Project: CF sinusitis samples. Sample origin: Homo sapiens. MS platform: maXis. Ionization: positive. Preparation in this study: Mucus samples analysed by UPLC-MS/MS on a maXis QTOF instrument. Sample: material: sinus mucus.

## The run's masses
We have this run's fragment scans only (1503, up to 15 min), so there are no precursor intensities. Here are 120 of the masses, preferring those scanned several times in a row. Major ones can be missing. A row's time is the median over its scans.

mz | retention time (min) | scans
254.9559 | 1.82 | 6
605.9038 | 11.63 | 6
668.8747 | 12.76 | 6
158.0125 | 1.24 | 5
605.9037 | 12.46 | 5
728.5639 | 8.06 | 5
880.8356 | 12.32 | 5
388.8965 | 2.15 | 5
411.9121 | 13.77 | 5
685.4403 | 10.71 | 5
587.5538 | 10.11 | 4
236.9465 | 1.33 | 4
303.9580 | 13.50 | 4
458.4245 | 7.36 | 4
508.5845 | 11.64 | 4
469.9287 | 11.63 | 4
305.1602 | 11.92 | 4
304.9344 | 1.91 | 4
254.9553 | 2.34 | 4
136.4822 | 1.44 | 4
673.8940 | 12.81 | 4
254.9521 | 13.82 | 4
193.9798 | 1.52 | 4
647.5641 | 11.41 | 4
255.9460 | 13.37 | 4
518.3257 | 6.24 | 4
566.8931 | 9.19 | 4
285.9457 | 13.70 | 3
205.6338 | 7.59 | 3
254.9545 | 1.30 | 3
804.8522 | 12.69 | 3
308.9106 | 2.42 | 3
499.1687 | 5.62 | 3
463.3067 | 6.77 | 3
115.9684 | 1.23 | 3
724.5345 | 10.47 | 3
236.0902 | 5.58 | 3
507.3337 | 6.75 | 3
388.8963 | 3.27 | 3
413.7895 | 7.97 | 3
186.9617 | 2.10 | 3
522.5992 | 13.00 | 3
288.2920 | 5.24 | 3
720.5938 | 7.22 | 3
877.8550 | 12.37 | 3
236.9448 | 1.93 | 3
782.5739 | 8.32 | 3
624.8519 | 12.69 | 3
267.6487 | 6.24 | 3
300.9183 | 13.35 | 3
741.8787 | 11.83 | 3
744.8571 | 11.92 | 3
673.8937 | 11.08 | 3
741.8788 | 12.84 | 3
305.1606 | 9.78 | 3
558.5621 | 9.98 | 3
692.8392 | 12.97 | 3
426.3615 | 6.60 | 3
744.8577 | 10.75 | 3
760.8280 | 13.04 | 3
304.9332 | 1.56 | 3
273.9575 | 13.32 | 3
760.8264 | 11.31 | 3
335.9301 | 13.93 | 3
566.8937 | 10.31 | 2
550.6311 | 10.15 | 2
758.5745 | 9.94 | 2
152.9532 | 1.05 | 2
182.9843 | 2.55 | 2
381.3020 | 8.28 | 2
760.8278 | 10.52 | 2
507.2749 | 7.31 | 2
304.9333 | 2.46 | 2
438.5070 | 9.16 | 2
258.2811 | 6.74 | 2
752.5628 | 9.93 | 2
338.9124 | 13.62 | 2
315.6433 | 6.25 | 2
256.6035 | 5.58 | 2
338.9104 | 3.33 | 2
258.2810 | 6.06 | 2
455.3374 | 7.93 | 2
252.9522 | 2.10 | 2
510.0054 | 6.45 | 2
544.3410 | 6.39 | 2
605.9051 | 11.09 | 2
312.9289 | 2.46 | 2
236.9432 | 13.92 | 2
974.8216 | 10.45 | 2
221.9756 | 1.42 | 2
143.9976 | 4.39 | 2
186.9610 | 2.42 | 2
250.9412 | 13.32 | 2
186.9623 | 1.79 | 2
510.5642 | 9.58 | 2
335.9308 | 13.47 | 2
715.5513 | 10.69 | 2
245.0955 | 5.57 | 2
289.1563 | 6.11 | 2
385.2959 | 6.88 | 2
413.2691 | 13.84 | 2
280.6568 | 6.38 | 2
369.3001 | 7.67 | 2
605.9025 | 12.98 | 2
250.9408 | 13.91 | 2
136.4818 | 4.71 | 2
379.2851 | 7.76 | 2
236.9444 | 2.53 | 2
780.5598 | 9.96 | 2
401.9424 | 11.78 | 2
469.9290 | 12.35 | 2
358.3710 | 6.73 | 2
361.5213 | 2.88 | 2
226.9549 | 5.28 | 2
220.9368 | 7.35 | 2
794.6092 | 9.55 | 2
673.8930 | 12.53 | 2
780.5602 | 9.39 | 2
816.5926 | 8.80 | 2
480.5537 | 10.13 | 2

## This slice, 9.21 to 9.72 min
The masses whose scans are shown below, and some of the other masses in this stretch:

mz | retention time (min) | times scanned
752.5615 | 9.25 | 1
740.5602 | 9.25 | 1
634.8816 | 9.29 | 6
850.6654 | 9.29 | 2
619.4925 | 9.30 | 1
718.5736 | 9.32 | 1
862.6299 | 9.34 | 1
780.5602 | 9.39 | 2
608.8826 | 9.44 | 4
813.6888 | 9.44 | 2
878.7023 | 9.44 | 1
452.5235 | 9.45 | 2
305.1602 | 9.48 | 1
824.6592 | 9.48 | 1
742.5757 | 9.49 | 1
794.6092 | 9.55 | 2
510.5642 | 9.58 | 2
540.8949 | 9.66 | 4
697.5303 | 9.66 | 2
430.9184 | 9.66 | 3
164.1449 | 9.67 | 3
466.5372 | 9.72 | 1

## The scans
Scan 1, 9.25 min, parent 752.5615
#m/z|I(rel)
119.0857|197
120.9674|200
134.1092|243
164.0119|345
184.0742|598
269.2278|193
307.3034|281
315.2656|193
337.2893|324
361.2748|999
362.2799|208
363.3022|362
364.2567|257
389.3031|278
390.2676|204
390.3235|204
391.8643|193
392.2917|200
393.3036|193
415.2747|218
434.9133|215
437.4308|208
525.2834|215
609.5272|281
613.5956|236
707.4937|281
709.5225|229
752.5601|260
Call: C43H79NO7P+; most likely C43H78NO7P as [M+H]+. No structure assigned. This scan alone may not settle the call.
Peaks:
- m/z 119.0857 C9H11+
- m/z 164.0119 C4H7NO4P+
- m/z 184.0742 C5H15NO4P+
- m/z 269.2278 C20H29+
- m/z 361.2748 C23H37O3+
- m/z 363.3022 C20H44O3P+
- m/z 390.2676 C23H36NO4+
- m/z 393.3036 C24H41O4+
- m/z 415.2747 C25H37NO4+•
- m/z 613.5956 C42H77O2+
- m/z 709.5225 C41H74O7P+ (loss of C2H5N)
- m/z 752.5601 C43H79NO7P+ precursor

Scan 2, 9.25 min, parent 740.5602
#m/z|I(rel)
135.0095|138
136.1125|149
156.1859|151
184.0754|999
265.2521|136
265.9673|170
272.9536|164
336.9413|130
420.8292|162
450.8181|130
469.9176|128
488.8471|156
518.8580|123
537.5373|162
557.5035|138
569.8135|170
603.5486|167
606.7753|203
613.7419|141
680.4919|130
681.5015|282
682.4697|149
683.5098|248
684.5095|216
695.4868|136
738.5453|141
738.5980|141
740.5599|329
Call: Best ion formula, uncertain: C42H79NO7P+. This scan alone may not settle the call.

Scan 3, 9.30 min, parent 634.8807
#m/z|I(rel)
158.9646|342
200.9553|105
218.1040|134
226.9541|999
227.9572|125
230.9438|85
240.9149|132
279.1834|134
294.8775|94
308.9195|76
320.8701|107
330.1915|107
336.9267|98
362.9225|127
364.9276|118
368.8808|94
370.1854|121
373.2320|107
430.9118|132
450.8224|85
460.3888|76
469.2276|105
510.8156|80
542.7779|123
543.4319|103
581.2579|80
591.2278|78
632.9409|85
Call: Likely salt cluster ion.

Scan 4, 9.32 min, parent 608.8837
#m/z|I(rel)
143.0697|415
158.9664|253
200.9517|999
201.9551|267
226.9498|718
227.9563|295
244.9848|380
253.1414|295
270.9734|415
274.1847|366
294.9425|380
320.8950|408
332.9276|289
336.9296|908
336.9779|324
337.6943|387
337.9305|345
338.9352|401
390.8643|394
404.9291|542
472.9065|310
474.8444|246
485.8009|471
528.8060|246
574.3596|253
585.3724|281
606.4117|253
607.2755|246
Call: Likely inorganic or metal-containing ion.

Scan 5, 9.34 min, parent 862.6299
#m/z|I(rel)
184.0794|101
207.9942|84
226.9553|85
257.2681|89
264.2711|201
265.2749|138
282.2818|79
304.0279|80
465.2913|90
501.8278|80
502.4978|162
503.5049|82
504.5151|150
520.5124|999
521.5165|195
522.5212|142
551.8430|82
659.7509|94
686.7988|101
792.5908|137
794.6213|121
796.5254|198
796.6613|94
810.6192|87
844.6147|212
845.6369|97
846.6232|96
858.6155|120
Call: Likely the lipid Hex2Cer 34:1;O2 (C46H87NO13, [M+H]+).
Peaks:
- m/z 264.2711 C18H34N+
- m/z 282.2818 C18H36NO+
- m/z 504.5151 C34H66NO+
- m/z 520.5124 C34H66NO2+
- m/z 792.5908 C42H82NO12+ (loss of C4H6O)
- m/z 844.6147 C46H86NO12+ (loss of H2O)

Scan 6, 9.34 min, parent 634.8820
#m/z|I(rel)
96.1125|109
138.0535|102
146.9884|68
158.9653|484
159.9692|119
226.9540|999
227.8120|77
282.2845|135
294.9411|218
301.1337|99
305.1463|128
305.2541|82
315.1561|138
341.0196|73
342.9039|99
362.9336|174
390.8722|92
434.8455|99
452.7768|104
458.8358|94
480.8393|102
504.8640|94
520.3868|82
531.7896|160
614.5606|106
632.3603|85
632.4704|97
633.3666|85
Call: Likely inorganic or metal-containing ion.

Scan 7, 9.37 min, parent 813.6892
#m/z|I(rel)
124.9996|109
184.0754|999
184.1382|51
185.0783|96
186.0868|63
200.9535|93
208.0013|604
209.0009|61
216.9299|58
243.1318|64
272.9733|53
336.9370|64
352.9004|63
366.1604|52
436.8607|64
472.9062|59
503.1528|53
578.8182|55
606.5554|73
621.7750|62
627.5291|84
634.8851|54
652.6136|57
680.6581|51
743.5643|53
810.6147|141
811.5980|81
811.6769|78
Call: Level 3: SM 42:2;O2 | C47H93N2O6P | [M+H]+.
Peaks:
- m/z 208.0013 C5H7NO6P+
- m/z 209.0009 C9H6O4P+
- m/z 627.5291 C36H72N2O4P+

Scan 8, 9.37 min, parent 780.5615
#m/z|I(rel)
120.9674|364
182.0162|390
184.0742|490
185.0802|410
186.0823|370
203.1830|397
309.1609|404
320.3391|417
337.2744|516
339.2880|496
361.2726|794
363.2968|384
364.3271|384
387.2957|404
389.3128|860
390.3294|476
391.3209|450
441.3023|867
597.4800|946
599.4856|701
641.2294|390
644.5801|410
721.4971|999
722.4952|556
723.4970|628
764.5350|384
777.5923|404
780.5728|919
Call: Best ion formula, uncertain: C44H79NO8P+.

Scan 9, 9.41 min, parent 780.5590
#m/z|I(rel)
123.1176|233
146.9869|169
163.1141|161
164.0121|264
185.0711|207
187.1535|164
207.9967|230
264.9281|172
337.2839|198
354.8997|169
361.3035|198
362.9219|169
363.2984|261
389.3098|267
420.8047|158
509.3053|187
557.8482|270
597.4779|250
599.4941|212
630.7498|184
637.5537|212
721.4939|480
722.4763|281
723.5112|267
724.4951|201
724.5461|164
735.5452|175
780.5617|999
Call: Best ion formula, uncertain: C44H79NO8P+.

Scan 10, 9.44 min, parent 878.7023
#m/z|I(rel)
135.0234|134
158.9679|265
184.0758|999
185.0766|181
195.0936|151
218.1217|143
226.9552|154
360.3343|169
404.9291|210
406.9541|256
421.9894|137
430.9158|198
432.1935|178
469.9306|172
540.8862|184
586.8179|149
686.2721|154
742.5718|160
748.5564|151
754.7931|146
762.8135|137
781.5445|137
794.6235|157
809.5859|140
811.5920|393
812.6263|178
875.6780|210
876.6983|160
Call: Level 3: PC O-44:5 | C52H96NO7P | [M+H]+.
Peaks:
- m/z 184.0758 C12H10NO+
- m/z 794.6235 C50H85NO4P+

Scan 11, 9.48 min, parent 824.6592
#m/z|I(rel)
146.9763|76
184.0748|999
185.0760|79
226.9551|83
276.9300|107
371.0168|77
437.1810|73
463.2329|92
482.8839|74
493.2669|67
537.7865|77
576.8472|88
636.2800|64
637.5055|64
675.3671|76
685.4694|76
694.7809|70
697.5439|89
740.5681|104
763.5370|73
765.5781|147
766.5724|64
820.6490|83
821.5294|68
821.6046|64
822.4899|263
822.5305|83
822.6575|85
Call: C48H91NO7P+; most likely C48H90NO7P as [M+H]+. No structure assigned. Likely class: Glycerophospholipids.
Peaks:
- m/z 184.0748 C5H15NO4P+

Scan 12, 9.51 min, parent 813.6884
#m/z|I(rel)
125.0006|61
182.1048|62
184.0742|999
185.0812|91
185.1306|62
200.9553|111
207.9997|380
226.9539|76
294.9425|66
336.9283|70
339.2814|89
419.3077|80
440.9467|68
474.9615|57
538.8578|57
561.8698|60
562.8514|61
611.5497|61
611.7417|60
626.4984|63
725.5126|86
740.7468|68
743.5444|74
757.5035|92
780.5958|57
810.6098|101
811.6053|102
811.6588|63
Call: [M+H]+ of SM 42:2;O2, C47H93N2O6P (rule-based lipid annotation).
Peaks:
- m/z 125.0006 C2H6O4P+
- m/z 184.0742 C5H15NO4P+

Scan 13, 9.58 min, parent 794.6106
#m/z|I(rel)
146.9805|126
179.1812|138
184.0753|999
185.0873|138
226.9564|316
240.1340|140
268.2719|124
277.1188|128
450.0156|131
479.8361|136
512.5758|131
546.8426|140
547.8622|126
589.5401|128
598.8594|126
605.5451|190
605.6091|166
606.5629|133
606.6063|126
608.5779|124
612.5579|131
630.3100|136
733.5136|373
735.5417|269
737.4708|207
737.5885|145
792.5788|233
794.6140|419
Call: Likely the lipid PC O-38:5 (C46H84NO7P, [M+H]+).

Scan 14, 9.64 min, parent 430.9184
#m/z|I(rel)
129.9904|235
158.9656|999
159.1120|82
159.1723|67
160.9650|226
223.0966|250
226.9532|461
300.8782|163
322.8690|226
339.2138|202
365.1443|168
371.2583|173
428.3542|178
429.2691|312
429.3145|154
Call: Likely inorganic or metal-containing ion. This scan alone may not settle the call.

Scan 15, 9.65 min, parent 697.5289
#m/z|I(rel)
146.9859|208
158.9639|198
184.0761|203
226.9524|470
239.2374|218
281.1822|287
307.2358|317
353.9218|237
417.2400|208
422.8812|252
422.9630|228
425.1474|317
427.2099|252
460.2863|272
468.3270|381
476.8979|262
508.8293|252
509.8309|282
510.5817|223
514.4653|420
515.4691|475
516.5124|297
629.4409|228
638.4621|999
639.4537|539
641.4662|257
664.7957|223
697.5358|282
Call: Best ion formula, uncertain: C37H75N2NaO6P+. This scan alone may not settle the call.

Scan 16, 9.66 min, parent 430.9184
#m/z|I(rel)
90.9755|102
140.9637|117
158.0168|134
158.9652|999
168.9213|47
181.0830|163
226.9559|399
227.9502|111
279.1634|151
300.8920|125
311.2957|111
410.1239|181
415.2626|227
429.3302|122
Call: Likely inorganic or metal-containing ion.

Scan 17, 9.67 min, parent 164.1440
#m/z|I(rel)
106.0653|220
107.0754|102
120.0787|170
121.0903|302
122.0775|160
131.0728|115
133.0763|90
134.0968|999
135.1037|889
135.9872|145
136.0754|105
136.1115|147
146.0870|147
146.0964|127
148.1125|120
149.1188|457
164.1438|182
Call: Ion formula C11H18N+; adduct and structure open. This scan alone may not settle the call.

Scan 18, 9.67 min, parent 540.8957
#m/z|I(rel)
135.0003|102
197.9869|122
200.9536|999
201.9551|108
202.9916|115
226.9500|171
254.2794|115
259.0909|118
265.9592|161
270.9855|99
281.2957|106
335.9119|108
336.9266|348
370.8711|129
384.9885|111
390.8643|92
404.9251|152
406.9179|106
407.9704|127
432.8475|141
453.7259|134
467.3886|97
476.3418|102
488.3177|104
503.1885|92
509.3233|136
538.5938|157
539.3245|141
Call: Likely inorganic or metal-containing ion.

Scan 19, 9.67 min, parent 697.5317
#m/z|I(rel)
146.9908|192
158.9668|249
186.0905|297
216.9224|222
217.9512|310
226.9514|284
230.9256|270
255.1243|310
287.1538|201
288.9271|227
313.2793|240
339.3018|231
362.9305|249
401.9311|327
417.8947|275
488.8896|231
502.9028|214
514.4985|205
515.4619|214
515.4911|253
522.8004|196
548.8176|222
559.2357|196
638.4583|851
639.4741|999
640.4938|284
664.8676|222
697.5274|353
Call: Best ion formula, uncertain: C37H75N2NaO6P+. This scan alone may not settle the call.

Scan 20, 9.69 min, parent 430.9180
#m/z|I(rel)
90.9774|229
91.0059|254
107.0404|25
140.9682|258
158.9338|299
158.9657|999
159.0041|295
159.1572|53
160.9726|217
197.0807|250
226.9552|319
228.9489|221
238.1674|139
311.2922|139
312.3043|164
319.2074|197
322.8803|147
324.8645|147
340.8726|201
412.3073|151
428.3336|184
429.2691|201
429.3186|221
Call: Likely inorganic or metal-containing ion. This scan alone may not settle the call.

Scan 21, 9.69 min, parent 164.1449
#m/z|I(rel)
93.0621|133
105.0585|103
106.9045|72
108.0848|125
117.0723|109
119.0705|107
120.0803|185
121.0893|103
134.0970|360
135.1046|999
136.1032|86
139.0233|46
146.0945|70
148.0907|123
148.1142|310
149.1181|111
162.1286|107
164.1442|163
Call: C11H18N+; most likely C11H17N as [M+H]+. No structure assigned. This scan alone may not settle the call.
Peaks:
- m/z 121.0893 C8H11N+•
- m/z 134.0970 C9H12N+ (loss of C2H6)
- m/z 135.1046 C9H13N+•
- m/z 164.1442 C11H18N+ precursor

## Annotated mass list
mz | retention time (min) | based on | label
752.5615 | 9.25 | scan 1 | probably C43H78NO7P [M+H]+
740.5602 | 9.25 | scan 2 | tentatively C42H79NO7P+
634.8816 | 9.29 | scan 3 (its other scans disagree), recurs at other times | probably a salt cluster ion (perhaps background, or a peak's tail)
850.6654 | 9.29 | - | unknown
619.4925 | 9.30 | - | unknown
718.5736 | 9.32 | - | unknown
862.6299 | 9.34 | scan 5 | likely Hex2Cer 34:1;O2, C46H87NO13 [M+H]+
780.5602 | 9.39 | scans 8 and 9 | tentatively C44H79NO8P+
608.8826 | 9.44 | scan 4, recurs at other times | probably an inorganic or metal-containing ion (perhaps background, or a peak's tail)
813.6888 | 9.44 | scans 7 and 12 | SM 42:2;O2, C47H93N2O6P [M+H]+
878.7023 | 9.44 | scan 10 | PC O-44:5, C52H96NO7P [M+H]+
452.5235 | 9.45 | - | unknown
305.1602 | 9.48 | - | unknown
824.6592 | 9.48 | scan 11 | probably C48H90NO7P [M+H]+
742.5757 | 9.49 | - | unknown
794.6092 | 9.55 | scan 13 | likely PC O-38:5, C46H84NO7P [M+H]+
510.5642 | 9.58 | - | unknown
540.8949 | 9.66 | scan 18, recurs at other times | probably an inorganic or metal-containing ion (perhaps background, or a peak's tail)
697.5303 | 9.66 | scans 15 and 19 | tentatively C37H75N2NaO6P+
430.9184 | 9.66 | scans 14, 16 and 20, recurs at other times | probably an inorganic or metal-containing ion (perhaps background, or a peak's tail)
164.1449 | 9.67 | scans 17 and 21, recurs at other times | probably C11H17N [M+H]+ (perhaps background, or a peak's tail)
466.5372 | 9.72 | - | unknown